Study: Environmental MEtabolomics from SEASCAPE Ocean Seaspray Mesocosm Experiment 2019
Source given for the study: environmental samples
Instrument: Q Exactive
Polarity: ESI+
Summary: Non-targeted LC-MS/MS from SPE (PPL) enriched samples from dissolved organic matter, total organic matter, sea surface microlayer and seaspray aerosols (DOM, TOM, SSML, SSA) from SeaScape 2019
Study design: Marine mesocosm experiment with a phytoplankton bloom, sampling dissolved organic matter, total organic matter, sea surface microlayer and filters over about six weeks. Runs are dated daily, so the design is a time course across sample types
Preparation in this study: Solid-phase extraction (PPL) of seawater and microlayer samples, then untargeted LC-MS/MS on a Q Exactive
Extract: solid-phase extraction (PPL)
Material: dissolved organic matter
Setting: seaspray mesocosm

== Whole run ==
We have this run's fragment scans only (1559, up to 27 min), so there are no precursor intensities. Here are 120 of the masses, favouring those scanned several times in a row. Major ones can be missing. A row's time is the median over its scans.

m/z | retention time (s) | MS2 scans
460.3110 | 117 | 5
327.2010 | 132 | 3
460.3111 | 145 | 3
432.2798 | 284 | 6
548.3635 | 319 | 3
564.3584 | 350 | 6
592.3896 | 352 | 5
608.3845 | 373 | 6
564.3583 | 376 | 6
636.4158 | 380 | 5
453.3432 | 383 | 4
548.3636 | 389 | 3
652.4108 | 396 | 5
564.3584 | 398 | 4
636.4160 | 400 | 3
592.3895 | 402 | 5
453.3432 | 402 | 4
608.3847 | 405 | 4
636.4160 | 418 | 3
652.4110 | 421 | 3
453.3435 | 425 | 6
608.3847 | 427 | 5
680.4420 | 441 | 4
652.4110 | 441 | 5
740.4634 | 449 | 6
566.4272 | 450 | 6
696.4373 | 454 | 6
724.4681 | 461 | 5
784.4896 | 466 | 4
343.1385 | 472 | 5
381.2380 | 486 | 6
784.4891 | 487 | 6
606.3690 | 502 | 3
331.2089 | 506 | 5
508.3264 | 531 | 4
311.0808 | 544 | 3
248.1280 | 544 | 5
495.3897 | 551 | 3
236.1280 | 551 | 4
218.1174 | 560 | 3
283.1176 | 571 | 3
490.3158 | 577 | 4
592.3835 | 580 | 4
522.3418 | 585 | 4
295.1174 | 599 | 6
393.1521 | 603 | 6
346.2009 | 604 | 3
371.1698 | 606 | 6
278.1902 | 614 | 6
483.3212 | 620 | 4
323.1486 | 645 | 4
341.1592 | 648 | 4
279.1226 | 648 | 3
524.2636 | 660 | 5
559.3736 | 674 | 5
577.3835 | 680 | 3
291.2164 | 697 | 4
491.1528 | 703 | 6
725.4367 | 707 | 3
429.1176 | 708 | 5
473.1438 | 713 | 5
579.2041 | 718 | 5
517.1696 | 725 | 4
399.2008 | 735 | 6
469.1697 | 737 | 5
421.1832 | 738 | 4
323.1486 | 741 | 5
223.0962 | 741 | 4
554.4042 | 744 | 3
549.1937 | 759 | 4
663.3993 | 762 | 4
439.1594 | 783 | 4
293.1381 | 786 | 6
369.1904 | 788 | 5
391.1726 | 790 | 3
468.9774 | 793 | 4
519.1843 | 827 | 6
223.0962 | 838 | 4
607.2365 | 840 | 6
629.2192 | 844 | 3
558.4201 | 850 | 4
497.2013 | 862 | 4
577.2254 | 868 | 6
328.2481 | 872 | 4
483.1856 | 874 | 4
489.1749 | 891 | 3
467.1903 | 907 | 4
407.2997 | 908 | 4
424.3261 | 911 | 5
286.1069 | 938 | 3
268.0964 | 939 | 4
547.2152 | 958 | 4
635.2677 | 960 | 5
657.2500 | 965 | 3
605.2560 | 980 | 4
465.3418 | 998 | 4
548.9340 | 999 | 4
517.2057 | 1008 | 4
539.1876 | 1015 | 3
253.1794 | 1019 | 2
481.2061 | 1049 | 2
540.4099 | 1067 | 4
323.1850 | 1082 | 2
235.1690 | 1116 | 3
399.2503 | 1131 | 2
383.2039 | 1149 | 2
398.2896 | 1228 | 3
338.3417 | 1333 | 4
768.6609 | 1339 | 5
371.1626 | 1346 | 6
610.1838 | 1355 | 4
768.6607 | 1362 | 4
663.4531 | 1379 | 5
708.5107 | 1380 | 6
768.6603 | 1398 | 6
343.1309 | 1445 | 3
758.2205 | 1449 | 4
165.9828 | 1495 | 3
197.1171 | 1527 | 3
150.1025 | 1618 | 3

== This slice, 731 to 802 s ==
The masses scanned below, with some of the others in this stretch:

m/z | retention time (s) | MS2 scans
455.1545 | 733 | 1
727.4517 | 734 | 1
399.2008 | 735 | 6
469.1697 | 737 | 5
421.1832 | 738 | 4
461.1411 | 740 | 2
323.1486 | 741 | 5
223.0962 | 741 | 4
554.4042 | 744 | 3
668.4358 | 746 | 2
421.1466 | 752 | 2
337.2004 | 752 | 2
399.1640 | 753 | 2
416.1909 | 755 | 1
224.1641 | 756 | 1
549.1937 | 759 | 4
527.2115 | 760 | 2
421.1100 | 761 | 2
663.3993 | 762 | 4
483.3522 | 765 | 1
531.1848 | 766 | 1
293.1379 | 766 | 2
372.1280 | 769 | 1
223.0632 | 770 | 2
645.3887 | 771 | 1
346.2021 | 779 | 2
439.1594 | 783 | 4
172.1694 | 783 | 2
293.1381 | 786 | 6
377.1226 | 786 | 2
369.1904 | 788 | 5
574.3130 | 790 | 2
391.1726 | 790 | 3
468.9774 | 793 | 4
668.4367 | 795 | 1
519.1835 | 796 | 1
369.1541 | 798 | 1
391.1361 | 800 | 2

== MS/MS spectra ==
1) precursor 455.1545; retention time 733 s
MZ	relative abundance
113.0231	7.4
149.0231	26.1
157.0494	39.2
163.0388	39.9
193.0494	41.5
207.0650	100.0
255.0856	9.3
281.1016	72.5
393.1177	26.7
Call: Tentative composition C21H27O11+.
Peak formulas, by exact mass:
- 113.0231 C5H5O3+
- 149.0231 C8H5O3+
- 157.0494 C7H9O4+
- 163.0388 C9H7O3+
- 193.0494 C10H9O4+
- 207.0650 C11H11O4+
- 255.0856 C12H15O6+
- 281.1016 C14H17O6+
- 393.1177 C19H21O9+

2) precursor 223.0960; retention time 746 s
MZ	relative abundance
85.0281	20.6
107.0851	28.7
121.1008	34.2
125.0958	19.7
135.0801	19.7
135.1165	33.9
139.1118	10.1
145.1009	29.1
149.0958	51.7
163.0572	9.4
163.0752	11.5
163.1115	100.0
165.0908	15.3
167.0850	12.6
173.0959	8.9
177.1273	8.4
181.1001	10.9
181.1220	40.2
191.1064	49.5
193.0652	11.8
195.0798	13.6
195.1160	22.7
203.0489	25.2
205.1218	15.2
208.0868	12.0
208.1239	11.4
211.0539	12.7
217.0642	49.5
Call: Tentative composition C12H15O4+. This scan alone may not settle the call.
Peak formulas, by exact mass:
- 85.0281 C4H5O2+
- 107.0851 C8H11+
- 121.1008 C9H13+
- 125.0958 C8H13O+
- 135.0801 C9H11O+
- 135.1165 C10H15+
- 139.1118 C9H15O+
- 145.1009 C11H13+
- 149.0958 C10H13O+
- 163.0752 C10H11O2+
- 165.0908 C10H13O2+

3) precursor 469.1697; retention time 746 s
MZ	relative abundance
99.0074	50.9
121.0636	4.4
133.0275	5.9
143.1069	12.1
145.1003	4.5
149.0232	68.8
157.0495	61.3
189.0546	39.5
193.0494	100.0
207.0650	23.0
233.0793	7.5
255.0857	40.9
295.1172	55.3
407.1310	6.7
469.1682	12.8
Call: C22H29O11+; most likely C22H28O11 as [M+H]+. No structure assigned.
Peak formulas, by exact mass:
- 99.0074 C4H3O3+
- 133.0275 C8H5O2+
- 143.1069 C8H15O2+
- 145.1003 C11H13+
- 149.0232 C8H5O3+
- 157.0495 C7H9O4+
- 189.0546 C11H9O3+
- 193.0494 C10H9O4+
- 207.0650 C11H11O4+
- 255.0857 C12H15O6+
- 295.1172 C15H19O6+
- 469.1682 C22H29O11+ precursor

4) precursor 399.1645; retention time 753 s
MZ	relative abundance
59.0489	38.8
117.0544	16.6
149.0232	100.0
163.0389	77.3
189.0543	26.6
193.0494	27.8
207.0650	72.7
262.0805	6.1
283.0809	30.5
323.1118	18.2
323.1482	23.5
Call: Tentative composition C19H27O9+.
Peak formulas, by exact mass:
- 59.0489 C3H7O+
- 117.0544 C5H9O3+
- 149.0232 C8H5O3+
- 163.0389 C9H7O3+
- 189.0543 C11H9O3+
- 193.0494 C10H9O4+
- 207.0650 C11H11O4+
- 283.0809 C13H15O7+
- 323.1118 C16H19O7+
- 323.1482 C17H23O6+

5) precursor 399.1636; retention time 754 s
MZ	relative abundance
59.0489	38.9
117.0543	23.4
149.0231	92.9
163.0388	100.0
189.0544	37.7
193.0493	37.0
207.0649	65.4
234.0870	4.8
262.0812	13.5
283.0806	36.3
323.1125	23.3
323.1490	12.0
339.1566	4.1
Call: Tentative composition C19H27O9+.
Peak formulas, by exact mass:
- 59.0489 C3H7O+
- 117.0543 C5H9O3+
- 149.0231 C8H5O3+
- 163.0388 C9H7O3+
- 189.0544 C11H9O3+
- 193.0493 C10H9O4+
- 207.0649 C11H11O4+
- 283.0806 C13H15O7+
- 323.1125 C16H19O7+
- 323.1490 C17H23O6+

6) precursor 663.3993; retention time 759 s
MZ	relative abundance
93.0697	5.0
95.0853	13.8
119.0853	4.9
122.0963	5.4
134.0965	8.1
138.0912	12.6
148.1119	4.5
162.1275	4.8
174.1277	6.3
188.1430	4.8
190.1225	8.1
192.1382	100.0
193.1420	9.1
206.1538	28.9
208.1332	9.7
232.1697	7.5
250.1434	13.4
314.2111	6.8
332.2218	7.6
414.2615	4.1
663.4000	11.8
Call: By mass alone: 174.1277 C12H16N+, 138.0912 C8H12NO+, 134.0965 C9H12N+, 122.0963 C8H12N+, 95.0853 C7H11+, 93.0697 C7H9+. Candidate ion formulas, none certain: C39H55N2O7+, score 0.28. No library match.

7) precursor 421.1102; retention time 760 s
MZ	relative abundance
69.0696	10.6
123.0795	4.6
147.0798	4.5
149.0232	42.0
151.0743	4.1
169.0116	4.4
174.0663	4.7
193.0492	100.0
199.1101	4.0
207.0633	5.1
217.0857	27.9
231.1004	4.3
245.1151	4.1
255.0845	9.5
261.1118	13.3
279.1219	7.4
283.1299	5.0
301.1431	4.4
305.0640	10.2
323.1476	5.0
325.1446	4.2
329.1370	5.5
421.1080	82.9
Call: C18H22NaO10+; most likely C18H22O10 as [M+Na]+. No structure assigned. Another ion of the same compound would help confirm this.
Peak formulas, by exact mass:
- 69.0696 C5H9+
- 123.0795 C8H11O+
- 147.0798 C10H11O+
- 149.0232 C8H5O3+
- 151.0743 C9H11O2+
- 193.0492 C10H9O4+
- 207.0633 C9H12NaO4+
- 217.0857 C13H13O3+
- 231.1004 C14H15O3+
- 245.1151 C13H18NaO3+
- 255.0845 C10H16NaO6+
- 261.1118 C15H17O4+
- 279.1219 C15H19O5+
- 421.1080 C18H22NaO10+ precursor

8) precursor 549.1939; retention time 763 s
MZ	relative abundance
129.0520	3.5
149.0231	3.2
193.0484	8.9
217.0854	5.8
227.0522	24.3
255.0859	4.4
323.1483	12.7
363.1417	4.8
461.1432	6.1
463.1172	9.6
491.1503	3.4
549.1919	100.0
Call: C25H34NaO12+; most likely C25H34O12 as [M+Na]+. No structure assigned.
Peak formulas, by exact mass:
- 129.0520 C4H10NaO3+
- 149.0231 C8H5O3+
- 193.0484 C10H9O4+
- 217.0854 C13H13O3+
- 227.0522 C8H12NaO6+
- 255.0859 C12H15O6+
- 323.1483 C17H23O6+
- 363.1417 C17H24NaO7+
- 461.1432 C23H25O10+
- 549.1919 C25H34NaO12+ precursor

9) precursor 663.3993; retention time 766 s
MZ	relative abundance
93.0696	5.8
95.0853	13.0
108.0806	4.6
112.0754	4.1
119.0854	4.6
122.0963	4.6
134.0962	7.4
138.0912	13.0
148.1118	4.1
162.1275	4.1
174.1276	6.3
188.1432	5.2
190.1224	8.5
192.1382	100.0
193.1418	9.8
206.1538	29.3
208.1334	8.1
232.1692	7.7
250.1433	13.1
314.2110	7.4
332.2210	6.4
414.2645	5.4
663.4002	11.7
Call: By mass alone: 174.1276 C12H16N+, 138.0912 C8H12NO+, 134.0962 C9H12N+, 95.0853 C7H11+, 93.0696 C7H9+. Candidate ion formulas, none certain: C39H55N2O7+, score 0.30. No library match.

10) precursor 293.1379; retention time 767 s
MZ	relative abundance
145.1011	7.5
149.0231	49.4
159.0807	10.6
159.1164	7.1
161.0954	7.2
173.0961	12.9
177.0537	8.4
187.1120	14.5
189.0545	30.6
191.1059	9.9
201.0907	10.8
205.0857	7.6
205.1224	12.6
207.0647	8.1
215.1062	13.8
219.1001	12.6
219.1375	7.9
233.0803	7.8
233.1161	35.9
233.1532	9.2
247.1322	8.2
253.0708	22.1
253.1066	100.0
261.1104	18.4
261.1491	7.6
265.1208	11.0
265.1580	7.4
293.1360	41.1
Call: Tentative composition C16H21O5+. This scan alone may not settle the call.
Peak formulas, by exact mass:
- 145.1011 C11H13+
- 149.0231 C8H5O3+
- 159.0807 C11H11O+
- 159.1164 C12H15+
- 161.0954 C11H13O+
- 173.0961 C12H13O+
- 177.0537 C10H9O3+
- 187.1120 C13H15O+
- 189.0545 C11H9O3+
- 191.1059 C12H15O2+
- 201.0907 C13H13O2+
- 205.0857 C12H13O3+
- 205.1224 C13H17O2+
- 207.0647 C11H11O4+
- 215.1062 C14H15O2+
- 219.1375 C14H19O2+
- 233.0803 C13H13O4+
- 233.1161 C14H17O3+
- 247.1322 C15H19O3+
- 253.1066 C13H17O5+
- 293.1360 C16H21O5+ precursor

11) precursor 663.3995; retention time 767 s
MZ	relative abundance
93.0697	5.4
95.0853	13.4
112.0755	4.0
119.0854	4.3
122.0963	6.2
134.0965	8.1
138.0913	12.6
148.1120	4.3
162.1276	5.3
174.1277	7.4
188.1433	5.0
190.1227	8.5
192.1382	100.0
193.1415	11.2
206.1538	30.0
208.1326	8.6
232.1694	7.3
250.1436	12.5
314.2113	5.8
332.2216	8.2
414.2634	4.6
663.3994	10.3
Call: By mass alone: 174.1277 C12H16N+, 162.1276 C11H16N+, 138.0913 C8H12NO+, 134.0965 C9H12N+, 122.0963 C8H12N+, 95.0853 C7H11+, 93.0697 C7H9+. Candidate ion formulas, none certain: C39H55N2O7+, score 0.31. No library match.

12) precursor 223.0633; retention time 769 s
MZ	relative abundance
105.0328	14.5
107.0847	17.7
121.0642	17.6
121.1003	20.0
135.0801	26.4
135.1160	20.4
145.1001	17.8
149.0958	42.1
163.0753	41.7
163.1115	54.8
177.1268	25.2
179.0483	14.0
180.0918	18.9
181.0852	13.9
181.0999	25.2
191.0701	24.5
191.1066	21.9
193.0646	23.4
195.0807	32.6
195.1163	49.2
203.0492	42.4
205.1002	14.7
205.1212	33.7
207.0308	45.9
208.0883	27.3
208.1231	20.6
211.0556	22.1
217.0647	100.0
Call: By mass alone: 135.0801 C9H11O+, 121.0642 C8H9O+. No formula scored well. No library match.

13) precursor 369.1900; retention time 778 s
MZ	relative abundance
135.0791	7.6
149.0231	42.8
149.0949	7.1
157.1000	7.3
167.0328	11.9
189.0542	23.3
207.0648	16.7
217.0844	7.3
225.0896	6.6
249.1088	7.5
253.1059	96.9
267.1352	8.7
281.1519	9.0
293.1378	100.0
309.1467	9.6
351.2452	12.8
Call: C19H29O7+; most likely C19H28O7 as [M+H]+. No structure assigned.
Peak formulas, by exact mass:
- 149.0231 C8H5O3+
- 149.0949 C10H13O+
- 157.1000 C12H13+
- 167.0328 C8H7O4+
- 189.0542 C11H9O3+
- 207.0648 C11H11O4+
- 253.1059 C13H17O5+
- 293.1378 C16H21O5+

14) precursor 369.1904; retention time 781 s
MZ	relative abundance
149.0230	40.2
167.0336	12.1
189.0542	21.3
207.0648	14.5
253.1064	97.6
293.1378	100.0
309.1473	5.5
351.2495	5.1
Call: C19H29O7+; most likely C19H28O7 as [M+H]+. No structure assigned.
Peak formulas, by exact mass:
- 149.0230 C8H5O3+
- 167.0336 C8H7O4+
- 189.0542 C11H9O3+
- 207.0648 C11H11O4+
- 253.1064 C13H17O5+
- 293.1378 C16H21O5+

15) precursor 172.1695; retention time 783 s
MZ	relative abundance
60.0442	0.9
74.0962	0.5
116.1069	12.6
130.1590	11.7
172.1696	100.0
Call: Likely N,N-Dibutylacetamide, CCCCN(CCCC)C(C)=O (C10H21NO, [M+H]+).
Possible structures for C10H21NO [M+H]+ (probability):
- N,N-Dibutylacetamide, CCCCN(CCCC)C(C)=O, p=0.71
- none of these, p=0.29
Peak formulas, by exact mass:
- 60.0442 C2H6NO+
- 74.0962 C4H12N+
- 116.1069 C6H14NO+
- 130.1590 C8H20N+
- 172.1696 C10H22NO+ precursor

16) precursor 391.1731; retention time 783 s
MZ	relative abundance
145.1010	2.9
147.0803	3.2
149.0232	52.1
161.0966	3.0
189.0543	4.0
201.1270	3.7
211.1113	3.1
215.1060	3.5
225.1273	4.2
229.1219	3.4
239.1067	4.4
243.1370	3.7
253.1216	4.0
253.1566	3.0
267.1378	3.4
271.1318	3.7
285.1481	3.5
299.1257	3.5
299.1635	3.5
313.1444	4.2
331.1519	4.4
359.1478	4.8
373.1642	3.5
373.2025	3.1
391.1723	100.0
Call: Appears at about the same time as scan 13, and the two masses fit one molecule, C19H28O7, as [M+H]+ there and [M+Na]+ here. The ion is then C19H28NaO7+.
Peak formulas, by exact mass:
- 145.1010 C11H13+
- 147.0803 C10H11O+
- 149.0232 C8H5O3+
- 161.0966 C11H13O+
- 189.0543 C11H9O3+
- 201.1270 C14H17O+
- 211.1113 C15H15O+
- 215.1060 C14H15O2+
- 225.1273 C16H17O+
- 229.1219 C15H17O2+
- 239.1067 C16H15O2+
- 243.1370 C16H19O2+
- 253.1216 C17H17O2+
- 253.1566 C16H22NaO+
- 267.1378 C18H19O2+
- 271.1318 C17H19O3+
- 285.1481 C18H21O3+
- 299.1257 C16H20NaO4+
- 299.1635 C19H23O3+
- 331.1519 C17H24NaO5+
- 391.1723 C19H28NaO7+ precursor

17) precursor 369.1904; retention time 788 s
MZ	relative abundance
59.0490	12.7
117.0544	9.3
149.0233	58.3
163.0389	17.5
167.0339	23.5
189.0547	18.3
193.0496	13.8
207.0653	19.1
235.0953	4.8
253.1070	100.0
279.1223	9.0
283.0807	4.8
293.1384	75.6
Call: C19H29O7+; most likely C19H28O7 as [M+H]+. No structure assigned.
Peak formulas, by exact mass:
- 59.0490 C3H7O+
- 117.0544 C5H9O3+
- 149.0233 C8H5O3+
- 163.0389 C9H7O3+
- 167.0339 C8H7O4+
- 189.0547 C11H9O3+
- 193.0496 C10H9O4+
- 207.0653 C11H11O4+
- 235.0953 C13H15O4+
- 253.1070 C13H17O5+
- 279.1223 C15H19O5+
- 283.0807 C13H15O7+
- 293.1384 C16H21O5+

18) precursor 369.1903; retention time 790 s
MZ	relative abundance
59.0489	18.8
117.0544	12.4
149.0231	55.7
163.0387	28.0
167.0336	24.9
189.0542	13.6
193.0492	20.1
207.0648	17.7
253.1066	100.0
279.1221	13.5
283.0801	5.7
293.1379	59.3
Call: C19H29O7+; most likely C19H28O7 as [M+H]+. No structure assigned.
Peak formulas, by exact mass:
- 59.0489 C3H7O+
- 117.0544 C5H9O3+
- 149.0231 C8H5O3+
- 163.0387 C9H7O3+
- 167.0336 C8H7O4+
- 189.0542 C11H9O3+
- 193.0492 C10H9O4+
- 207.0648 C11H11O4+
- 253.1066 C13H17O5+
- 279.1221 C15H19O5+
- 283.0801 C13H15O7+
- 293.1379 C16H21O5+

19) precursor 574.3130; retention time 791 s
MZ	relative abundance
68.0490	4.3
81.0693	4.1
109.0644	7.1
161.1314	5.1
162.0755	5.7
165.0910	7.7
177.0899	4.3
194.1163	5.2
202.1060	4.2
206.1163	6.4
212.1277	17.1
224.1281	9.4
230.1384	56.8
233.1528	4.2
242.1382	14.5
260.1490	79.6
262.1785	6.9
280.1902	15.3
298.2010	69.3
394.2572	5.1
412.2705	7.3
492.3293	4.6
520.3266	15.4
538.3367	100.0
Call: Mass differences fit HCl to 538.3367. By mass alone: 165.0910 C10H13O2+, 109.0644 C7H9O+. No formula scored well. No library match.

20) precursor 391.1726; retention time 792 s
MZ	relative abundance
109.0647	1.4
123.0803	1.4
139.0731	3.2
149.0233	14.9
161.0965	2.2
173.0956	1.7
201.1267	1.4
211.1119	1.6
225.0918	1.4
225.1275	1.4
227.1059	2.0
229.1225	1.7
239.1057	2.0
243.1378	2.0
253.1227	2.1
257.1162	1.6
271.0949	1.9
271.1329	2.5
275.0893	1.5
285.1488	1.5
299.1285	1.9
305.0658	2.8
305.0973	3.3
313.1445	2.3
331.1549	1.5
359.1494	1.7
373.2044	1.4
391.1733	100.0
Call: This mass peaks at the same time as that of scan 13, and together they fit one molecule, C19H28O7, as [M+H]+ there and [M+Na]+ here. That would make the ion C19H28NaO7+.
Peak formulas, by exact mass:
- 109.0647 C7H9O+
- 123.0803 C8H11O+
- 139.0731 C6H12NaO2+
- 149.0233 C8H5O3+
- 161.0965 C11H13O+
- 173.0956 C12H13O+
- 201.1267 C14H17O+
- 211.1119 C15H15O+
- 225.1275 C16H17O+
- 229.1225 C15H17O2+
- 239.1057 C16H15O2+
- 243.1378 C16H19O2+
- 253.1227 C17H17O2+
- 257.1162 C16H17O3+
- 271.1329 C17H19O3+
- 275.0893 C13H16NaO5+
- 285.1488 C18H21O3+
- 391.1733 C19H28NaO7+ precursor

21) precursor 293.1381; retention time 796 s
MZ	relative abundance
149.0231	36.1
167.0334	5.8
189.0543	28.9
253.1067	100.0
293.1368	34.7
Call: Tentative composition C16H21O5+.
Peak formulas, by exact mass:
- 149.0231 C8H5O3+
- 167.0334 C8H7O4+
- 189.0543 C11H9O3+
- 253.1067 C13H17O5+
- 293.1368 C16H21O5+ precursor

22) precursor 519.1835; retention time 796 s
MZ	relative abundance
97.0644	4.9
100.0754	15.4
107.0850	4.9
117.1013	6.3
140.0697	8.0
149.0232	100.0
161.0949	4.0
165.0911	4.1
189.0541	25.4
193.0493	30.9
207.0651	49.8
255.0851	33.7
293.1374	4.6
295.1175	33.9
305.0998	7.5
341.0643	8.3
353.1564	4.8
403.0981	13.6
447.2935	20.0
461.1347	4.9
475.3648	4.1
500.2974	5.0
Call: C24H32NaO11+; most likely C24H32O11 as [M+Na]+. No structure assigned. Likely class: Carboxylic acids and derivatives. This scan alone may not settle the call.
Peak formulas, by exact mass:
- 97.0644 C6H9O+
- 107.0850 C8H11+
- 149.0232 C8H5O3+
- 165.0911 C10H13O2+
- 189.0541 C11H9O3+
- 193.0493 C10H9O4+
- 207.0651 C11H11O4+
- 255.0851 C12H15O6+
- 293.1374 C16H21O5+
- 295.1175 C15H19O6+
- 305.0998 C14H18NaO6+
- 353.1564 C16H26NaO7+

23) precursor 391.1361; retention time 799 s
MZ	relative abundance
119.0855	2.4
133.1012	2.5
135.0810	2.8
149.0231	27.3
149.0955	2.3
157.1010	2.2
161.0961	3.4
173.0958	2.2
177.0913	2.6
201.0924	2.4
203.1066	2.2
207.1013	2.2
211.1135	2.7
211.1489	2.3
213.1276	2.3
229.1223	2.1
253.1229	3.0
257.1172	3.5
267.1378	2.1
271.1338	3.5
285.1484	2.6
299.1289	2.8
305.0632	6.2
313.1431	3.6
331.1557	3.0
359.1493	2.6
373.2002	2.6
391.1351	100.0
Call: Tentative composition C18H24NaO8+.
Peak formulas, by exact mass:
- 119.0855 C9H11+
- 133.1012 C10H13+
- 135.0810 C9H11O+
- 149.0231 C8H5O3+
- 149.0955 C10H13O+
- 157.1010 C12H13+
- 161.0961 C11H13O+
- 173.0958 C12H13O+
- 177.0913 C11H13O2+
- 203.1066 C13H15O2+
- 207.1013 C12H15O3+
- 213.1276 C15H17O+
- 229.1223 C15H17O2+
- 253.1229 C17H17O2+
- 257.1172 C16H17O3+
- 305.0632 C13H14NaO7+
- 391.1351 C18H24NaO8+ precursor

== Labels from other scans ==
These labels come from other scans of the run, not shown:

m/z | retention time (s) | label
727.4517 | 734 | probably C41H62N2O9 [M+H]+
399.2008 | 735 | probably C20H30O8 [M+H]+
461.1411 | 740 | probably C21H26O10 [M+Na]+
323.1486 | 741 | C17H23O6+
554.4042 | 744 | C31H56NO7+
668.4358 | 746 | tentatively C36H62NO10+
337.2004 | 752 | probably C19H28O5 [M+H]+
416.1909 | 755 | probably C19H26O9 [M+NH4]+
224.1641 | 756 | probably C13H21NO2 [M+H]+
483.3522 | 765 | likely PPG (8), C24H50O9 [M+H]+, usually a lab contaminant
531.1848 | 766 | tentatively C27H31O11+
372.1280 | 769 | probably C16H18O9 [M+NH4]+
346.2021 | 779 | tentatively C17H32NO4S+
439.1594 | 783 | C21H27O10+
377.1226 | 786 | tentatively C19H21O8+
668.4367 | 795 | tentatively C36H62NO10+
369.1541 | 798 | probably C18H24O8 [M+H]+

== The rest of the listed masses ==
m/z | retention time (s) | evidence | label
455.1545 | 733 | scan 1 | tentatively C21H27O11+
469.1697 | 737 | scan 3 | probably C22H28O11 [M+H]+
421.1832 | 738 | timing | probably [M+Na]+ of the molecule that gives 399.2008 (C20H30O8)
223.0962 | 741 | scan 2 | tentatively C12H15O4+
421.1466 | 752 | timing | probably [M+Na]+ of the molecule that gives 416.1909 (C19H26O9)
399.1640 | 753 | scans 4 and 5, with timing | probably [M+H]+ of the molecule that gives 416.1909 (C19H26O9)
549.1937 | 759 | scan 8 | probably C25H34O12 [M+Na]+
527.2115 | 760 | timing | probably [M+H]+ of the molecule that gives 549.1937 (C25H34O12)
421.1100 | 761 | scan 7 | probably C18H22O10 [M+Na]+
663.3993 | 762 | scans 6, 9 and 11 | unknown
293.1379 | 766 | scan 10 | tentatively C16H21O5+
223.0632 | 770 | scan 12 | unknown
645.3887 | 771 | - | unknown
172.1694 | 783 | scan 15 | likely N,N-Dibutylacetamide, C10H21NO [M+H]+, usually a lab contaminant
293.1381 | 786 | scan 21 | tentatively C16H21O5+
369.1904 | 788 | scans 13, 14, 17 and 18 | probably C19H28O7 [M+H]+
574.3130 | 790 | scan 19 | unknown
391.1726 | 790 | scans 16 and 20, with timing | probably [M+Na]+ of the molecule that gives 369.1904 (C19H28O7)
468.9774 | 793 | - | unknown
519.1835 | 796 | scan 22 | probably C24H32O11 [M+Na]+
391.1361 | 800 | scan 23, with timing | probably [M+Na]+ of the molecule that gives 369.1541 (C18H24O8)

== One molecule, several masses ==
- At 735 s, 2 masses probably come from one molecule, C20H30O8: 399.2008 [M+H]+ and 421.1832 [M+Na]+.
- At 755 s, 3 masses probably come from one molecule, C19H26O9: 416.1909 [M+NH4]+, 399.1640 [M+H]+ and 421.1466 [M+Na]+.
- At 759 s, 2 masses probably come from one molecule, C25H34O12: 549.1937 [M+Na]+ and 527.2115 [M+H]+.
- At 788 s, 2 masses probably come from one molecule, C19H28O7: 369.1904 [M+H]+ and 391.1726 [M+Na]+.
- At 798 s, 2 masses probably come from one molecule, C18H24O8: 369.1541 [M+H]+ and 391.1361 [M+Na]+.